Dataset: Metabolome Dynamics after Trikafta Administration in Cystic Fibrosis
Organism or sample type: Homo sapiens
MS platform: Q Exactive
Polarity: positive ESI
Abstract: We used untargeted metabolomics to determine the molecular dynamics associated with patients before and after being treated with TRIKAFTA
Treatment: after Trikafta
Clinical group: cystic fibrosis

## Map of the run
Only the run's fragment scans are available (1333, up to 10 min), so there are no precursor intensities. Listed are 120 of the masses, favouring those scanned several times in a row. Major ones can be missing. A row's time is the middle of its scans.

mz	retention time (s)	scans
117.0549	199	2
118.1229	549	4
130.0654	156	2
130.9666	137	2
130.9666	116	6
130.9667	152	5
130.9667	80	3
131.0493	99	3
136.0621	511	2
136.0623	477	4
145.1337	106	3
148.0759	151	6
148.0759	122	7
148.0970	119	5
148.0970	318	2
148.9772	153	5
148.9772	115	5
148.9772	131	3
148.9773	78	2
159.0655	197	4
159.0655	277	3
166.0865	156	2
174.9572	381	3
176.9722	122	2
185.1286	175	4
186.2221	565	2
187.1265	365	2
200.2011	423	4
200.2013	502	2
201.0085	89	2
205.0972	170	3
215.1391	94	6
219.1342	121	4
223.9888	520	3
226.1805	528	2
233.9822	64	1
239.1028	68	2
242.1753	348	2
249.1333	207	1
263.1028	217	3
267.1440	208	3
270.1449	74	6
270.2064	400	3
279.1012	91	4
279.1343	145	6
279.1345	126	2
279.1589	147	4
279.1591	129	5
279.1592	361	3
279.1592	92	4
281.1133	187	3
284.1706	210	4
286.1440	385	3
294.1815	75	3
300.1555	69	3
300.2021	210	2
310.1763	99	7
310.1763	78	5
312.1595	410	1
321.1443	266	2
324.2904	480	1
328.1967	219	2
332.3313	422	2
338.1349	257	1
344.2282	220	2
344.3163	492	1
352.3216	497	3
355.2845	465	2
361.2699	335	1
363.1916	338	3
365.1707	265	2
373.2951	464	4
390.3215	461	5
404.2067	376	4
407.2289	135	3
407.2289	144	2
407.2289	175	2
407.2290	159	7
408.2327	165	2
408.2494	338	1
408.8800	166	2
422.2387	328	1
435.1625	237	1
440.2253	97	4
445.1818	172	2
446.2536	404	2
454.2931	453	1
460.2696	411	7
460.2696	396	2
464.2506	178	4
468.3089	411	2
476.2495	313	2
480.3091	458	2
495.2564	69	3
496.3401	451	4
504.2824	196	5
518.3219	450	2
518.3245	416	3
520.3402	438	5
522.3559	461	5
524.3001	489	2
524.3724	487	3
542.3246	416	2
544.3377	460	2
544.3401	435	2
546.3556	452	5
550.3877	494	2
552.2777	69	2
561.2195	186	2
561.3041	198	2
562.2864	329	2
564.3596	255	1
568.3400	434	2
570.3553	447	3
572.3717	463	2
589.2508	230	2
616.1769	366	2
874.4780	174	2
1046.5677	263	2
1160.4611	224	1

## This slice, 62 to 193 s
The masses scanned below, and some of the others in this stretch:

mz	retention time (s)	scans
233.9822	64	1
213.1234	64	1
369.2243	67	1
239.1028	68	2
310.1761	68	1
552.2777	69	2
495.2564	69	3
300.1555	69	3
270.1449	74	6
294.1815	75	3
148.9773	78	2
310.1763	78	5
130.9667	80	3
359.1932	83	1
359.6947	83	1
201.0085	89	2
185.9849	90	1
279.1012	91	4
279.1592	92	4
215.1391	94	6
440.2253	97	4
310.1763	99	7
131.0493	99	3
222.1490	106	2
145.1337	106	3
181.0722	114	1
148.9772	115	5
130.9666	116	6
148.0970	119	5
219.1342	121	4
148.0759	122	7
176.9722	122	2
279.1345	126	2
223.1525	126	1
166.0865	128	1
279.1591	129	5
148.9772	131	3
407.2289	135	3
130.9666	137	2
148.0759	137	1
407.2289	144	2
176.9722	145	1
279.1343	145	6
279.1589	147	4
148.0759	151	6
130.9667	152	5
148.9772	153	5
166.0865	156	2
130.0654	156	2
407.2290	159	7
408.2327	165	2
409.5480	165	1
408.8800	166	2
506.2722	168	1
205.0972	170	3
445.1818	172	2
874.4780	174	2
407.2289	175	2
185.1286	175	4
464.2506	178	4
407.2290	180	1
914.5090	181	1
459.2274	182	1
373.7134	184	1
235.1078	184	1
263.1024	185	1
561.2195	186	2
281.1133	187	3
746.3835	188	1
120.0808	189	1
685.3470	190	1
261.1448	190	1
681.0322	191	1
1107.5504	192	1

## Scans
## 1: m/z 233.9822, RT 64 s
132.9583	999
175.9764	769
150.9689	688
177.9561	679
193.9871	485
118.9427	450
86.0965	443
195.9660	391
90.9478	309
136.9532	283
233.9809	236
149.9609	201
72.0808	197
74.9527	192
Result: Reads as inorganic or metal-containing ion. Confidence 0.80.

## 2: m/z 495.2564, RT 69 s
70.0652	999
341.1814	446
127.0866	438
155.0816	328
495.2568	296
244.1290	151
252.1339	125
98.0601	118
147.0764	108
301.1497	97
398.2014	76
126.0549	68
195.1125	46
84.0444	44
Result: Ion C22H35N6O7+, likely [M+H]+ of C22H34N6O7; structure open. Confidence 0.94. Likely class: Polypeptides.
Structure candidates for C22H34N6O7 [M+H]+, most likely first: NCC(=O)N1CCCC1C(=O)N1CCCC1C(=O)N1CCCC1C(=O)NC(CCC(N)=O)C(=O)O (in silico) (0.23); not listed (0.77)
Annotated peaks: 70.0652: C4H8N+; 84.0444: C4H6NO+; 98.0601: C5H8NO+; 126.0549: C6H8NO2+; 127.0866: C6H11N2O+; 147.0764: C5H11N2O3+; 155.0816: C7H11N2O2+; 195.1125: C10H15N2O2+; 244.1290: C10H18N3O4+; 252.1339: C12H18N3O3+; 301.1497: C12H21N4O5+ loss of C10H14N2O2; 341.1814: C15H25N4O5+ loss of C7H10N2O2; 495.2568: C22H35N6O7+ precursor

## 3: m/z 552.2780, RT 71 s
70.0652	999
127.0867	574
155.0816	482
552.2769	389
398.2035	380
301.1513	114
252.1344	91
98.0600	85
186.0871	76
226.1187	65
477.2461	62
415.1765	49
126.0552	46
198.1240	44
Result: Ion C24H38N7O8+, likely [M+H]+ of C24H37N7O8; structure open. Confidence 0.92. Likely class: Polypeptides.
Structure candidates for C24H37N7O8 [M+H]+, most likely first: NCC(=O)N1CCCC1C(=O)N1CCCC1C(=O)N1CCCC1C(=O)NC(CCC(N)=O)C(=O)NCC(=O)O (in silico) (0.22); not listed (0.78)
Annotated peaks: 70.0652: C4H8N+; 98.0600: C5H8NO+; 126.0552: C6H8NO2+; 127.0867: C6H11N2O+; 155.0816: C7H11N2O2+; 186.0871: C7H12N3O3+; 198.1240: C9H16N3O2+; 226.1187: C10H16N3O3+; 252.1344: C12H18N3O3+; 301.1513: C12H21N4O5+; 398.2035: C17H28N5O6+ loss of C7H10N2O2; 477.2461: C22H33N6O6+ loss of C2H5NO2; 552.2769: C24H38N7O8+ precursor

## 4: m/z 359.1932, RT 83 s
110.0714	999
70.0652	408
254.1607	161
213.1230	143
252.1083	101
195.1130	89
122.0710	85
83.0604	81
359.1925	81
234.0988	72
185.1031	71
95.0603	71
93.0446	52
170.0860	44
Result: Small ions: 122.0710 C6H8N3+, 110.0714 C5H8N3+, 95.0603 C5H7N2+, 93.0446 C5H5N2+, 83.0604 C4H7N2+, 70.0652 C4H8N+. Possible markers: 110.0714 (histidine immonium), 70.0652 (proline immonium). Formula candidates: C15H27N4O6+ 0.49.

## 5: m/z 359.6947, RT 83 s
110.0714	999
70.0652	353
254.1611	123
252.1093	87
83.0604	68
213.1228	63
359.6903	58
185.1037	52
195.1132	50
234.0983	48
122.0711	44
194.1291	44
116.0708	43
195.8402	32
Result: Small ions: 110.0714 C5H8N3+, 83.0604 C4H7N2+, 70.0652 C4H8N+. Possible markers: 110.0714 (histidine immonium), 70.0652 (proline immonium).

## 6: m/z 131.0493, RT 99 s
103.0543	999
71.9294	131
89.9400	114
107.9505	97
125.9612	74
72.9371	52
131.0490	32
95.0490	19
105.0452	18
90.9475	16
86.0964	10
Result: [M+H-H2O]+, C9H8O2, c1ccccc1C=CC(=O)O, Cinnamic acid [level 2] A positional isomer or stereoisomer could give the same spectrum. (Phenylpropanoids and polyketides / Cinnamic acids and derivatives).
Annotated peaks: 103.0543: C8H7+ loss of CO; 131.0490: C9H7O+ precursor

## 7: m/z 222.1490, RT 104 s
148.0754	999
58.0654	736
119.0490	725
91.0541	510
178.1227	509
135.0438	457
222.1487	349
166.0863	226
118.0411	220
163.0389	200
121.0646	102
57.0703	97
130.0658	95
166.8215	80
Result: Composition C13H20NO2+; not identified further. Confidence 1.00.
Annotated peaks: 57.0703: C4H9+ loss of C9H11NO2; 58.0654: C3H8N+ loss of C10H12O2; 91.0541: C7H7+ loss of C6H13NO2; 118.0411: C8H6O+•; 119.0490: C8H7O+ loss of C5H13NO; 121.0646: C8H9O+ loss of C5H11NO; 135.0438: C8H7O2+ loss of C5H13N; 148.0754: C9H10NO+ loss of C4H10O; 166.0863: C9H12NO2+ loss of C4H8; 178.1227: C11H16NO+ loss of C2H4O; 222.1487: C13H20NO2+ precursor

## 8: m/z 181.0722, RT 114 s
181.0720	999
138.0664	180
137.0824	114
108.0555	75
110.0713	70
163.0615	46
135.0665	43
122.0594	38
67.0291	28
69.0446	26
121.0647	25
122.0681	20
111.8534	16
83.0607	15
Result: Level 2: Theobromine | C7H8N4O2 | [M+H]+ | Cn1cnc2c1c(=O)[nH]c(=O)n2C Regioisomers cannot be ruled out by MS2. Belongs to Organoheterocyclic compounds > Imidazopyrimidines.
Annotated peaks: 67.0291: C3H3N2+ loss of C4H6N2O2; 69.0446: C3H5N2+ loss of C4H4N2O2; 108.0555: C5H6N3+ loss of C2H3NO2; 110.0713: C5H8N3+ loss of C2HNO2; 135.0665: C6H7N4+ loss of CH2O2; 137.0824: C6H9N4+ loss of CO2; 138.0664: C6H8N3O+ loss of HNCO; 163.0615: C7H7N4O+ loss of H2O; 181.0720: C7H9N4O2+ precursor

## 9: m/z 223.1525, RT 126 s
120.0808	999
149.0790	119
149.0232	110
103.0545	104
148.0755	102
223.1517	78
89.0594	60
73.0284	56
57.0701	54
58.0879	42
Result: Tentatively Salbutamol, CC(C)(C)NCC(O)c1ccc(O)c(CO)c1 (C13H21NO3, [M+H-H2O]+). What was isolated is the M+1 isotope of that ion. Confidence 0.52.

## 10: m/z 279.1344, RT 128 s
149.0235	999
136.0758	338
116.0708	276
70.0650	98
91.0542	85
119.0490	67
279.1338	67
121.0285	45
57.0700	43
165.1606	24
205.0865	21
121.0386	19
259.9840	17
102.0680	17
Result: Ion C14H19N2O4+, likely [M+H]+ of C14H18N2O4; structure open. Confidence 0.88.
Structure candidates for C14H18N2O4 [M+H]+, most likely first: tyrosyl-proline, NC(Cc1ccc(O)cc1)C(=O)N1CCCC1C(=O)O (0.26); not listed (0.74)
Annotated peaks: 57.0700: C4H9+; 70.0650: C4H8N+; 91.0542: C7H7+ loss of C7H12N2O4; 116.0708: C5H10NO2+ loss of C9H9NO2; 119.0490: C8H7O+ loss of C6H12N2O3; 121.0285: C7H5O2+ loss of C7H14N2O2; 136.0758: C8H10NO+ loss of C6H9NO3; 149.0235: C8H5O3+ loss of C6H14N2O; 279.1338: C14H19N2O4+ precursor

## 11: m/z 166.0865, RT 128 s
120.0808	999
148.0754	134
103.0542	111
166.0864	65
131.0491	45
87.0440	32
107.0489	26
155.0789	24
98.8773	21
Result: Phenylalanine, C9H11NO2, [M+H]+, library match (level 2). SMILES c1ccccc1CC(N)C(=O)O The spectrum does not separate it from Atrolactamide (CC(O)(C(N)=O)c1ccccc1). Compound class: Organic acids and derivatives > Carboxylic acids and derivatives.
Annotated peaks: 103.0542: C8H7+ loss of CH5NO2; 107.0489: C7H7O+ loss of C2H5NO; 120.0808: C8H10N+ loss of CH2O2; 131.0491: C9H7O+ loss of H2O + NH3; 166.0864: C9H12NO2+ precursor

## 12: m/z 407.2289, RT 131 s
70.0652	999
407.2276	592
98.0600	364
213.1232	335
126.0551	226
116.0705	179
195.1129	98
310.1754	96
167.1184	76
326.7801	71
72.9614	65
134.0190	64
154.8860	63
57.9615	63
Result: Ion C20H31N4O5+, likely [M+H]+ of C20H30N4O5; structure open. Confidence 0.98.
Structure candidates for C20H30N4O5 [M+H]+, most likely first: O=C(O)C1CCCN1C(=O)C1CCCN1C(=O)C1CCCN1C(=O)C1CCCN1 (in silico) (0.22); O=C(OC(=O)C1CCCN1C(=O)C1CCCN1)C1CCCN1C(=O)C1CCCN1 (0.03); not listed (0.75)
Annotated peaks: 70.0652: C4H8N+; 98.0600: C5H8NO+; 116.0705: C5H10NO2+; 126.0551: C6H8NO2+; 167.1184: C9H15N2O+; 195.1129: C10H15N2O2+; 213.1232: C10H17N2O3+ loss of C10H14N2O2; 310.1754: C15H24N3O4+ loss of C5H7NO; 407.2276: C20H31N4O5+ precursor

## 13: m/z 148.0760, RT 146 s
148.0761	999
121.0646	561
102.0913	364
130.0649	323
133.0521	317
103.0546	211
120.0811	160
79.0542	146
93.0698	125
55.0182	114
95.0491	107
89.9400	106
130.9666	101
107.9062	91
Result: Composition C9H10NO+; not identified further. Possibly formed in the source. Confidence 1.00.
Annotated peaks: 55.0182: C3H3O+ loss of C6H7N; 79.0542: C6H7+ loss of C3H3NO; 93.0698: C7H9+ loss of C2HNO; 95.0491: C6H7O+ loss of C3H3N; 103.0546: C8H7+ loss of CH3NO; 120.0811: C8H10N+ loss of CO; 121.0646: C8H9O+ loss of HCN; 130.0649: C9H8N+ loss of H2O; 133.0521: C8H7NO+•; 148.0761: C9H10NO+ precursor

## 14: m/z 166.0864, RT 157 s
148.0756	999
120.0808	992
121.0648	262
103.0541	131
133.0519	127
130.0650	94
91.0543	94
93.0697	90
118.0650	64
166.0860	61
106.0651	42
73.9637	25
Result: Composition C9H12NO2+; not identified further. Possibly formed in the source. Confidence 1.00.
Annotated peaks: 91.0543: C7H7+ loss of C2H5NO2; 93.0697: C7H9+ loss of C2H3NO2; 103.0541: C8H7+ loss of CH5NO2; 106.0651: C7H8N+ loss of C2H4O2; 118.0650: C8H8N+ loss of CH4O2; 120.0808: C8H10N+ loss of CH2O2; 121.0648: C8H9O+ loss of CH3NO; 130.0650: C9H8N+ loss of 2 H2O; 133.0519: C8H7NO+•; 148.0756: C9H10NO+ loss of H2O; 166.0860: C9H12NO2+ precursor

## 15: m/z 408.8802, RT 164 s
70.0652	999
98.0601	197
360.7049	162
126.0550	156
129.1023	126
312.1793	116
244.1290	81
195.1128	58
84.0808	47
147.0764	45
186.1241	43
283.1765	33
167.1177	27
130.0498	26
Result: Small ions: 129.1023 C6H13N2O+, 126.0550 C6H8NO2+, 98.0601 C5H8NO+, 70.0652 C4H8N+. Possible markers: 70.0652 (proline immonium).

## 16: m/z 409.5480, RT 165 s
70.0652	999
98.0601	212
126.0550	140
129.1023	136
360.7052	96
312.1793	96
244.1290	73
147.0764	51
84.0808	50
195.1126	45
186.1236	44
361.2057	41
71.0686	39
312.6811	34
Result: Small ions: 147.0764 C5H11N2O3+, 129.1023 C6H13N2O+, 126.0550 C6H8NO2+, 98.0601 C5H8NO+, 70.0652 C4H8N+. Possible markers: 70.0652 (proline immonium).

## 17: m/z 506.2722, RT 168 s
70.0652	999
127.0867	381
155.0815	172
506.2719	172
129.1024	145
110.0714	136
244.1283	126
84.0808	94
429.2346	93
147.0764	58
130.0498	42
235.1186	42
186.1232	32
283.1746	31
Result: Small ions: 155.0815 C7H11N2O2+, 147.0764 C5H11N2O3+, 129.1024 C6H13N2O+, 127.0867 C6H11N2O+, 110.0714 C5H8N3+, 84.0808 C5H10N+, 70.0652 C4H8N+. Possible markers: 70.0652 (proline immonium).

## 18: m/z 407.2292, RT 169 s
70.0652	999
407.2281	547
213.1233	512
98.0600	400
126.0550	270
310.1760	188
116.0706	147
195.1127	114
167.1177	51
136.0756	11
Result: Ion C20H31N4O5+, likely [M+H]+ of C20H30N4O5; structure open. Confidence 0.95.
Structure candidates for C20H30N4O5 [M+H]+, most likely first: O=C(O)C1CCCN1C(=O)C1CCCN1C(=O)C1CCCN1C(=O)C1CCCN1 (in silico) (0.22); O=C(OC(=O)C1CCCN1C(=O)C1CCCN1)C1CCCN1C(=O)C1CCCN1 (0.04); not listed (0.74)
Annotated peaks: 70.0652: C4H8N+; 98.0600: C5H8NO+; 116.0706: C5H10NO2+; 126.0550: C6H8NO2+; 167.1177: C9H15N2O+; 195.1127: C10H15N2O2+; 213.1233: C10H17N2O3+ loss of C10H14N2O2; 310.1760: C15H24N3O4+ loss of C5H7NO; 407.2281: C20H31N4O5+ precursor

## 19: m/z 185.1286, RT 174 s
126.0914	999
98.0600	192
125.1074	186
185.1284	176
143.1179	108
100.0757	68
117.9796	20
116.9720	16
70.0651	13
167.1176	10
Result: Composition C9H17N2O2+; not identified further. Confidence 1.00. Likely class: Pyrrolidines.
Annotated peaks: 98.0600: C5H8NO+ loss of C4H9NO; 100.0757: C5H10NO+ loss of C4H7NO; 125.1074: C7H13N2+ loss of C2H4O2; 126.0914: C7H12NO+ loss of C2H5NO; 143.1179: C7H15N2O+ loss of C2H2O; 185.1284: C9H17N2O2+ precursor

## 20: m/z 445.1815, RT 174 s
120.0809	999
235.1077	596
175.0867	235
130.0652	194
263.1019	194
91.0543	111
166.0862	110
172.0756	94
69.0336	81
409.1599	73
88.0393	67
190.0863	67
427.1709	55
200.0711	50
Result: Ion C19H29N2O10+, likely [M+H]+ of C19H28N2O10; structure open. Confidence 0.95. Likely class: Carboxylic acids and derivatives.
Structure candidates for C19H28N2O10 [M+H]+, most likely first: NC(CC(=O)O)C(=O)NC(Cc1ccccc1)C(=O)OCC(O)C(O)C(O)C(O)CO (in silico) (0.20); not listed (0.80)
Annotated peaks: 69.0336: C4H5O+; 88.0393: C3H6NO2+; 91.0543: C7H7+; 120.0809: C8H10N+; 130.0652: C9H8N+; 166.0862: C9H12NO2+; 172.0756: C11H10NO+; 175.0867: C10H11N2O+; 190.0863: C11H12NO2+; 200.0711: C12H10NO2+; 235.1077: C12H15N2O3+; 263.1019: C13H15N2O4+ loss of C6H14O6; 409.1599: C19H25N2O8+ loss of 2 H2O; 427.1709: C19H27N2O9+ loss of H2O

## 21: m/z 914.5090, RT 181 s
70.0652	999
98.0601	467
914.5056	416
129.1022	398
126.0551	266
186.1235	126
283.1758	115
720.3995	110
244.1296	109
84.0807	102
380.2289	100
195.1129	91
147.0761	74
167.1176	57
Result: Tentative composition C43H68N11O11+. Confidence 0.54.
Annotated peaks: 70.0652: C4H8N+; 84.0807: C5H10N+; 98.0601: C5H8NO+; 126.0551: C6H8NO2+; 129.1022: C6H13N2O+; 147.0761: C5H11N2O3+; 167.1176: C9H15N2O+; 186.1235: C8H16N3O2+; 195.1129: C10H15N2O2+; 914.5056: C43H68N11O11+ precursor

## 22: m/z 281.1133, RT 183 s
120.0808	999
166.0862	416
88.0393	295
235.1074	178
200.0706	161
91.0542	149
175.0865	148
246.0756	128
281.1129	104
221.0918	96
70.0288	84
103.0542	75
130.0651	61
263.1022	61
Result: C13H16N2O5, seen as [M+H]+. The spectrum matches Asp-Phe, NC(CC(=O)O)C(=O)NC(Cc1ccccc1)C(=O)O (MSI level 2). Belongs to Organic acids and derivatives / Carboxylic acids and derivatives.
Annotated peaks: 70.0288: C3H4NO+; 88.0393: C3H6NO2+ loss of C10H11NO3; 91.0542: C7H7+ benzyl/tropylium; 103.0542: C8H7+ loss of C5H10N2O5; 120.0808: C8H10N+ phenylalanine immonium; 130.0651: C9H8N+ loss of C4H9NO5; 166.0862: C9H12NO2+ from *NC(Cc1ccccc1)C(=O)O; 175.0865: C10H11N2O+ loss of C3H6O4; 200.0706: C12H10NO2+; 221.0918: C11H13N2O3+ from *C(N)C(=O)NC(Cc1ccccc1)C(=O)O; 235.1074: C12H15N2O3+ loss of CH2O2; 246.0756: C13H12NO4+ loss of H2O + NH3; 263.1022: C13H15N2O4+ loss of H2O; 281.1129: C13H17N2O5+ precursor

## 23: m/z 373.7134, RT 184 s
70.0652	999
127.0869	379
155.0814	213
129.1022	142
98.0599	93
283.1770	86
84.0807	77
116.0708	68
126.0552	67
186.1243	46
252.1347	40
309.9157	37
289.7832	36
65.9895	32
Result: Small ions: 155.0814 C7H11N2O2+, 129.1022 C6H13N2O+, 127.0869 C6H11N2O+, 126.0552 C6H8NO2+, 116.0708 C5H10NO2+, 98.0599 C5H8NO+, 84.0807 C5H10N+, 70.0652 C4H8N+. Possible markers: 70.0652 (proline immonium).

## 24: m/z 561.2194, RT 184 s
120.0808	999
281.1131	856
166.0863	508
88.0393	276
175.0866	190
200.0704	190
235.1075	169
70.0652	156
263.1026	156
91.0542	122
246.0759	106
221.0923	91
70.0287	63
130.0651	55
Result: Appears at about the same time as scan 22, and together they fit one molecule, C13H16N2O5, as [M+H]+ there and [2M+H]+ here. The ion is then C26H33N4O10+.
Annotated peaks: 70.0287: C3H4NO+; 70.0652: C4H8N+; 88.0393: C3H6NO2+; 91.0542: C7H7+; 120.0808: C8H10N+; 130.0651: C9H8N+; 166.0863: C9H12NO2+; 175.0866: C10H11N2O+; 200.0704: C12H10NO2+; 221.0923: C11H13N2O3+; 235.1075: C12H15N2O3+; 246.0759: C13H12NO4+; 263.1026: C13H15N2O4+; 281.1131: C13H17N2O5+

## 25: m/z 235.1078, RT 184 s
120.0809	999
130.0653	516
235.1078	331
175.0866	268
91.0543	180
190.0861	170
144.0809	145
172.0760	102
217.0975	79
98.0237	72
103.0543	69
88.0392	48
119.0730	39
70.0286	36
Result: Composition C12H15N2O3+; not identified further. Confidence 0.99. Likely class: Carboxylic acids and derivatives. Possibly formed in the source.
Annotated peaks: 88.0392: C3H6NO2+ loss of C9H9NO; 91.0543: C7H7+ loss of C5H8N2O3; 98.0237: C4H4NO2+ loss of C8H11NO; 103.0543: C8H7+ loss of C4H8N2O3; 120.0809: C8H10N+ loss of C4H5NO3; 130.0653: C9H8N+ loss of C3H7NO3; 144.0809: C10H10N+ loss of C2H5NO3; 172.0760: C11H10NO+ loss of CH5NO2; 175.0866: C10H11N2O+ loss of C2H4O2; 190.0861: C11H12NO2+ loss of CH3NO; 217.0975: C12H13N2O2+ loss of H2O; 235.1078: C12H15N2O3+ precursor

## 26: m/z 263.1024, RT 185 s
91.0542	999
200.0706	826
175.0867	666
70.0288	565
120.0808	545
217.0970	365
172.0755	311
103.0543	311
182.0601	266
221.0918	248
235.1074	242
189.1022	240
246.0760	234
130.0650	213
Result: Appears at about the same time as scan 22, and together they fit one molecule, C13H16N2O5, as [M+H]+ there and [M+H-H2O]+ here. The ion is then C13H15N2O4+.
Annotated peaks: 70.0288: C3H4NO+ loss of C10H11NO3; 91.0542: C7H7+ loss of C6H8N2O4; 103.0543: C8H7+ loss of C5H8N2O4; 120.0808: C8H10N+ loss of C5H5NO4; 130.0650: C9H8N+ loss of C4H7NO4; 172.0755: C11H10NO+ loss of C2H5NO3; 175.0867: C10H11N2O+ loss of C3H4O3; 182.0601: C12H8NO+; 189.1022: C11H13N2O+ loss of C2H2O3; 200.0706: C12H10NO2+ loss of CH5NO2; 217.0970: C12H13N2O2+ loss of CH2O2; 221.0918: C11H13N2O3+ loss of C2H2O; 235.1074: C12H15N2O3+ loss of CO; 246.0760: C13H12NO4+ loss of NH3

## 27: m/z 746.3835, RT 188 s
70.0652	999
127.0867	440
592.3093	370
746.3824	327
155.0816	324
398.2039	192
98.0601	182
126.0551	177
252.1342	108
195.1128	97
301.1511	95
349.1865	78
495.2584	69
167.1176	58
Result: Ion C34H52N9O10+, likely [M+H]+ of C34H51N9O10; structure open. Confidence 0.94.
Annotated peaks: 70.0652: C4H8N+; 98.0601: C5H8NO+; 126.0551: C6H8NO2+; 127.0867: C6H11N2O+; 155.0816: C7H11N2O2+; 167.1176: C9H15N2O+; 195.1128: C10H15N2O2+; 252.1342: C12H18N3O3+; 495.2584: C26H39O9+; 592.3093: C27H42N7O8+ loss of C7H10N2O2; 746.3824: C34H52N9O10+ precursor

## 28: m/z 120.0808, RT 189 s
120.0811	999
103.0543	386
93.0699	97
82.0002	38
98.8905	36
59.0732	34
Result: Composition C8H10N+; not identified further. Possibly formed in the source. Confidence 1.00.
Annotated peaks: 93.0699: C7H9+ loss of HCN; 103.0543: C8H7+ loss of NH3; 120.0811: C8H10N+ precursor

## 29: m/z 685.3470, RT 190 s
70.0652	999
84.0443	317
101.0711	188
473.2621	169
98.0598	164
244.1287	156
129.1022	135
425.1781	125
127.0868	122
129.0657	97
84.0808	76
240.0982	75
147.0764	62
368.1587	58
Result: Small ions: 147.0764 C5H11N2O3+, 129.1022 C6H13N2O+, 129.0657 C5H9N2O2+, 127.0868 C6H11N2O+, 101.0711 C4H9N2O+, 98.0598 C5H8NO+, 84.0808 C5H10N+, 84.0443 C4H6NO+, 70.0652 C4H8N+. Possible markers: 84.0443 (glutamate or glutamine fragment), 70.0652 (proline immonium).

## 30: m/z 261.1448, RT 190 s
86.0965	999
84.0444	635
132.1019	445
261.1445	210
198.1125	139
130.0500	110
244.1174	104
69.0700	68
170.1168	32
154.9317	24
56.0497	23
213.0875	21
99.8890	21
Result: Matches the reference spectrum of gamma-Glutamylleucine. Formula C11H20N2O5, ion [M+H]+, structure CC(C)CC(NC(=O)CCC(N)C(=O)O)C(=O)O. Stereochemistry is not determined. (Organic acids and derivatives > Carboxylic acids and derivatives).
Annotated peaks: 56.0497: C3H6N+; 84.0444: C4H6NO+ loss of C7H15NO4; 86.0965: C5H12N+ loss of C6H9NO5; 130.0500: C5H8NO3+ loss of C6H13NO2; 132.1019: C6H14NO2+ loss of C5H7NO3; 170.1168: C9H16NO2+ loss of C2H5NO3; 198.1125: C10H16NO3+ loss of CH5NO2; 244.1174: C11H18NO5+ loss of NH3; 261.1445: C11H21N2O5+ precursor

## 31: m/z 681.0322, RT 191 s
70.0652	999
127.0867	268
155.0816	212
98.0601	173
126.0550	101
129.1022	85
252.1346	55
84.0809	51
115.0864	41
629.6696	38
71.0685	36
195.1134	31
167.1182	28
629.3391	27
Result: Small ions: 155.0816 C7H11N2O2+, 129.1022 C6H13N2O+, 127.0867 C6H11N2O+, 126.0550 C6H8NO2+, 98.0601 C5H8NO+, 84.0809 C5H10N+, 70.0652 C4H8N+. Possible markers: 70.0652 (proline immonium).

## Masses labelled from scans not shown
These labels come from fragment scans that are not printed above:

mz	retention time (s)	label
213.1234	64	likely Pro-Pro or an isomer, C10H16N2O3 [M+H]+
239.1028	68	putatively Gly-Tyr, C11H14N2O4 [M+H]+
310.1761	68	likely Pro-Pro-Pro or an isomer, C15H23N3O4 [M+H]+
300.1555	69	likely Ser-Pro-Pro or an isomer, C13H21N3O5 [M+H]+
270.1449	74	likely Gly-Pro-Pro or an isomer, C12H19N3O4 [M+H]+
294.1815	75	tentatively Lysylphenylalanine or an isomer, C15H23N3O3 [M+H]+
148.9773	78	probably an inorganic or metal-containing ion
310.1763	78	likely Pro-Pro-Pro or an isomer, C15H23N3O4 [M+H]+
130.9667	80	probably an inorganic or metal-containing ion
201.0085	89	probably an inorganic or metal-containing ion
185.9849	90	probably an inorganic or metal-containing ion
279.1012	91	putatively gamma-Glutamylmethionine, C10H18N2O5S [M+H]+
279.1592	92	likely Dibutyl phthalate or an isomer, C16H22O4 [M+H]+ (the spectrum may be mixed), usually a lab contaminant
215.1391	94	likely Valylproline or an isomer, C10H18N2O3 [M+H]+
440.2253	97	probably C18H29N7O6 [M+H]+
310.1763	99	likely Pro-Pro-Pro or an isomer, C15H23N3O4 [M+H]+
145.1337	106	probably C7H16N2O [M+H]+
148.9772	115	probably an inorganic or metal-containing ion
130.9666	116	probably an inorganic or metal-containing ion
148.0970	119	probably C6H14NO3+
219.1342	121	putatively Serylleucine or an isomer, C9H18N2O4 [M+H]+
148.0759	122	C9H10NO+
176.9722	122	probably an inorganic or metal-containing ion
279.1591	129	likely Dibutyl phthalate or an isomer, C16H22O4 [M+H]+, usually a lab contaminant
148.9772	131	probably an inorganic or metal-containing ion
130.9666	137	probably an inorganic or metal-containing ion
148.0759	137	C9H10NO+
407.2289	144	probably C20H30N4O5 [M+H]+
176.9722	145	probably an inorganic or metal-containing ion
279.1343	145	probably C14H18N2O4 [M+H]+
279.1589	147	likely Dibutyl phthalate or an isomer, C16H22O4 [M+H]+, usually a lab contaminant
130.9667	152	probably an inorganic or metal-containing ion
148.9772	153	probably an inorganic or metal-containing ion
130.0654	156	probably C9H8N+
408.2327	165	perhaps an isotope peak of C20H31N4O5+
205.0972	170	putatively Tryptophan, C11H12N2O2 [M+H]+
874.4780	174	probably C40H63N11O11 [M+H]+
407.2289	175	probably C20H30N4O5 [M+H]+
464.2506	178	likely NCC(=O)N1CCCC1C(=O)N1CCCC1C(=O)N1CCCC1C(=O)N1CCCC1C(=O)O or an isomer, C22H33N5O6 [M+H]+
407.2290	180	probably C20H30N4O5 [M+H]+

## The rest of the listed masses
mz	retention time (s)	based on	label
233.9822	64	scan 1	probably an inorganic or metal-containing ion
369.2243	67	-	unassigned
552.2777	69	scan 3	probably C24H37N7O8 [M+H]+
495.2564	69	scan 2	probably C22H34N6O7 [M+H]+
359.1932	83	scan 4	unassigned
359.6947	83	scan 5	unassigned
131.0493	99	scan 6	putatively Cinnamic acid, C9H8O2 [M+H-H2O]+
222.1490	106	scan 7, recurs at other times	C13H20NO2+ (perhaps background, or a peak's tail)
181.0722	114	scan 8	putatively Theobromine, C7H8N4O2 [M+H]+
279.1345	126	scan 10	probably C14H18N2O4 [M+H]+
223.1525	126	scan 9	perhaps an isotope peak of C13H20NO2+
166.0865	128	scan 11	putatively Phenylalanine or an isomer, C9H11NO2 [M+H]+
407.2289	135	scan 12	probably C20H30N4O5 [M+H]+
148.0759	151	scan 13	C9H10NO+
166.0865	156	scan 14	C9H12NO2+
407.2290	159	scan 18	probably C20H30N4O5 [M+H]+
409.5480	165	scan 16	unassigned
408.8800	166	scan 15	unassigned
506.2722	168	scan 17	unassigned
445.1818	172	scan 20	probably C19H28N2O10 [M+H]+
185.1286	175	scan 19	C9H17N2O2+
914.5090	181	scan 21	tentatively C43H68N11O11+
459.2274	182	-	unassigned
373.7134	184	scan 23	unassigned
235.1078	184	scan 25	C12H15N2O3+
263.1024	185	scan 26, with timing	probably [M+H-H2O]+ of the molecule that gives 281.1133 (putatively Asp-Phe)
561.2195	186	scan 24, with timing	probably [2M+H]+ of the molecule that gives 281.1133 (putatively Asp-Phe)
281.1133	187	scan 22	putatively Asp-Phe, C13H16N2O5 [M+H]+
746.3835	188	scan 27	probably C34H51N9O10 [M+H]+
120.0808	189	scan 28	C8H10N+
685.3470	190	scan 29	unassigned
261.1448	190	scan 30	putatively gamma-Glutamylleucine or an isomer, C11H20N2O5 [M+H]+
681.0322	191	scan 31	unassigned
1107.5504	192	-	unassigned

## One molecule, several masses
- At 187 s, 3 masses probably come from one molecule, putatively Asp-Phe (C13H16N2O5): 281.1133 [M+H]+, 263.1024 [M+H-H2O]+ and 561.2195 [2M+H]+.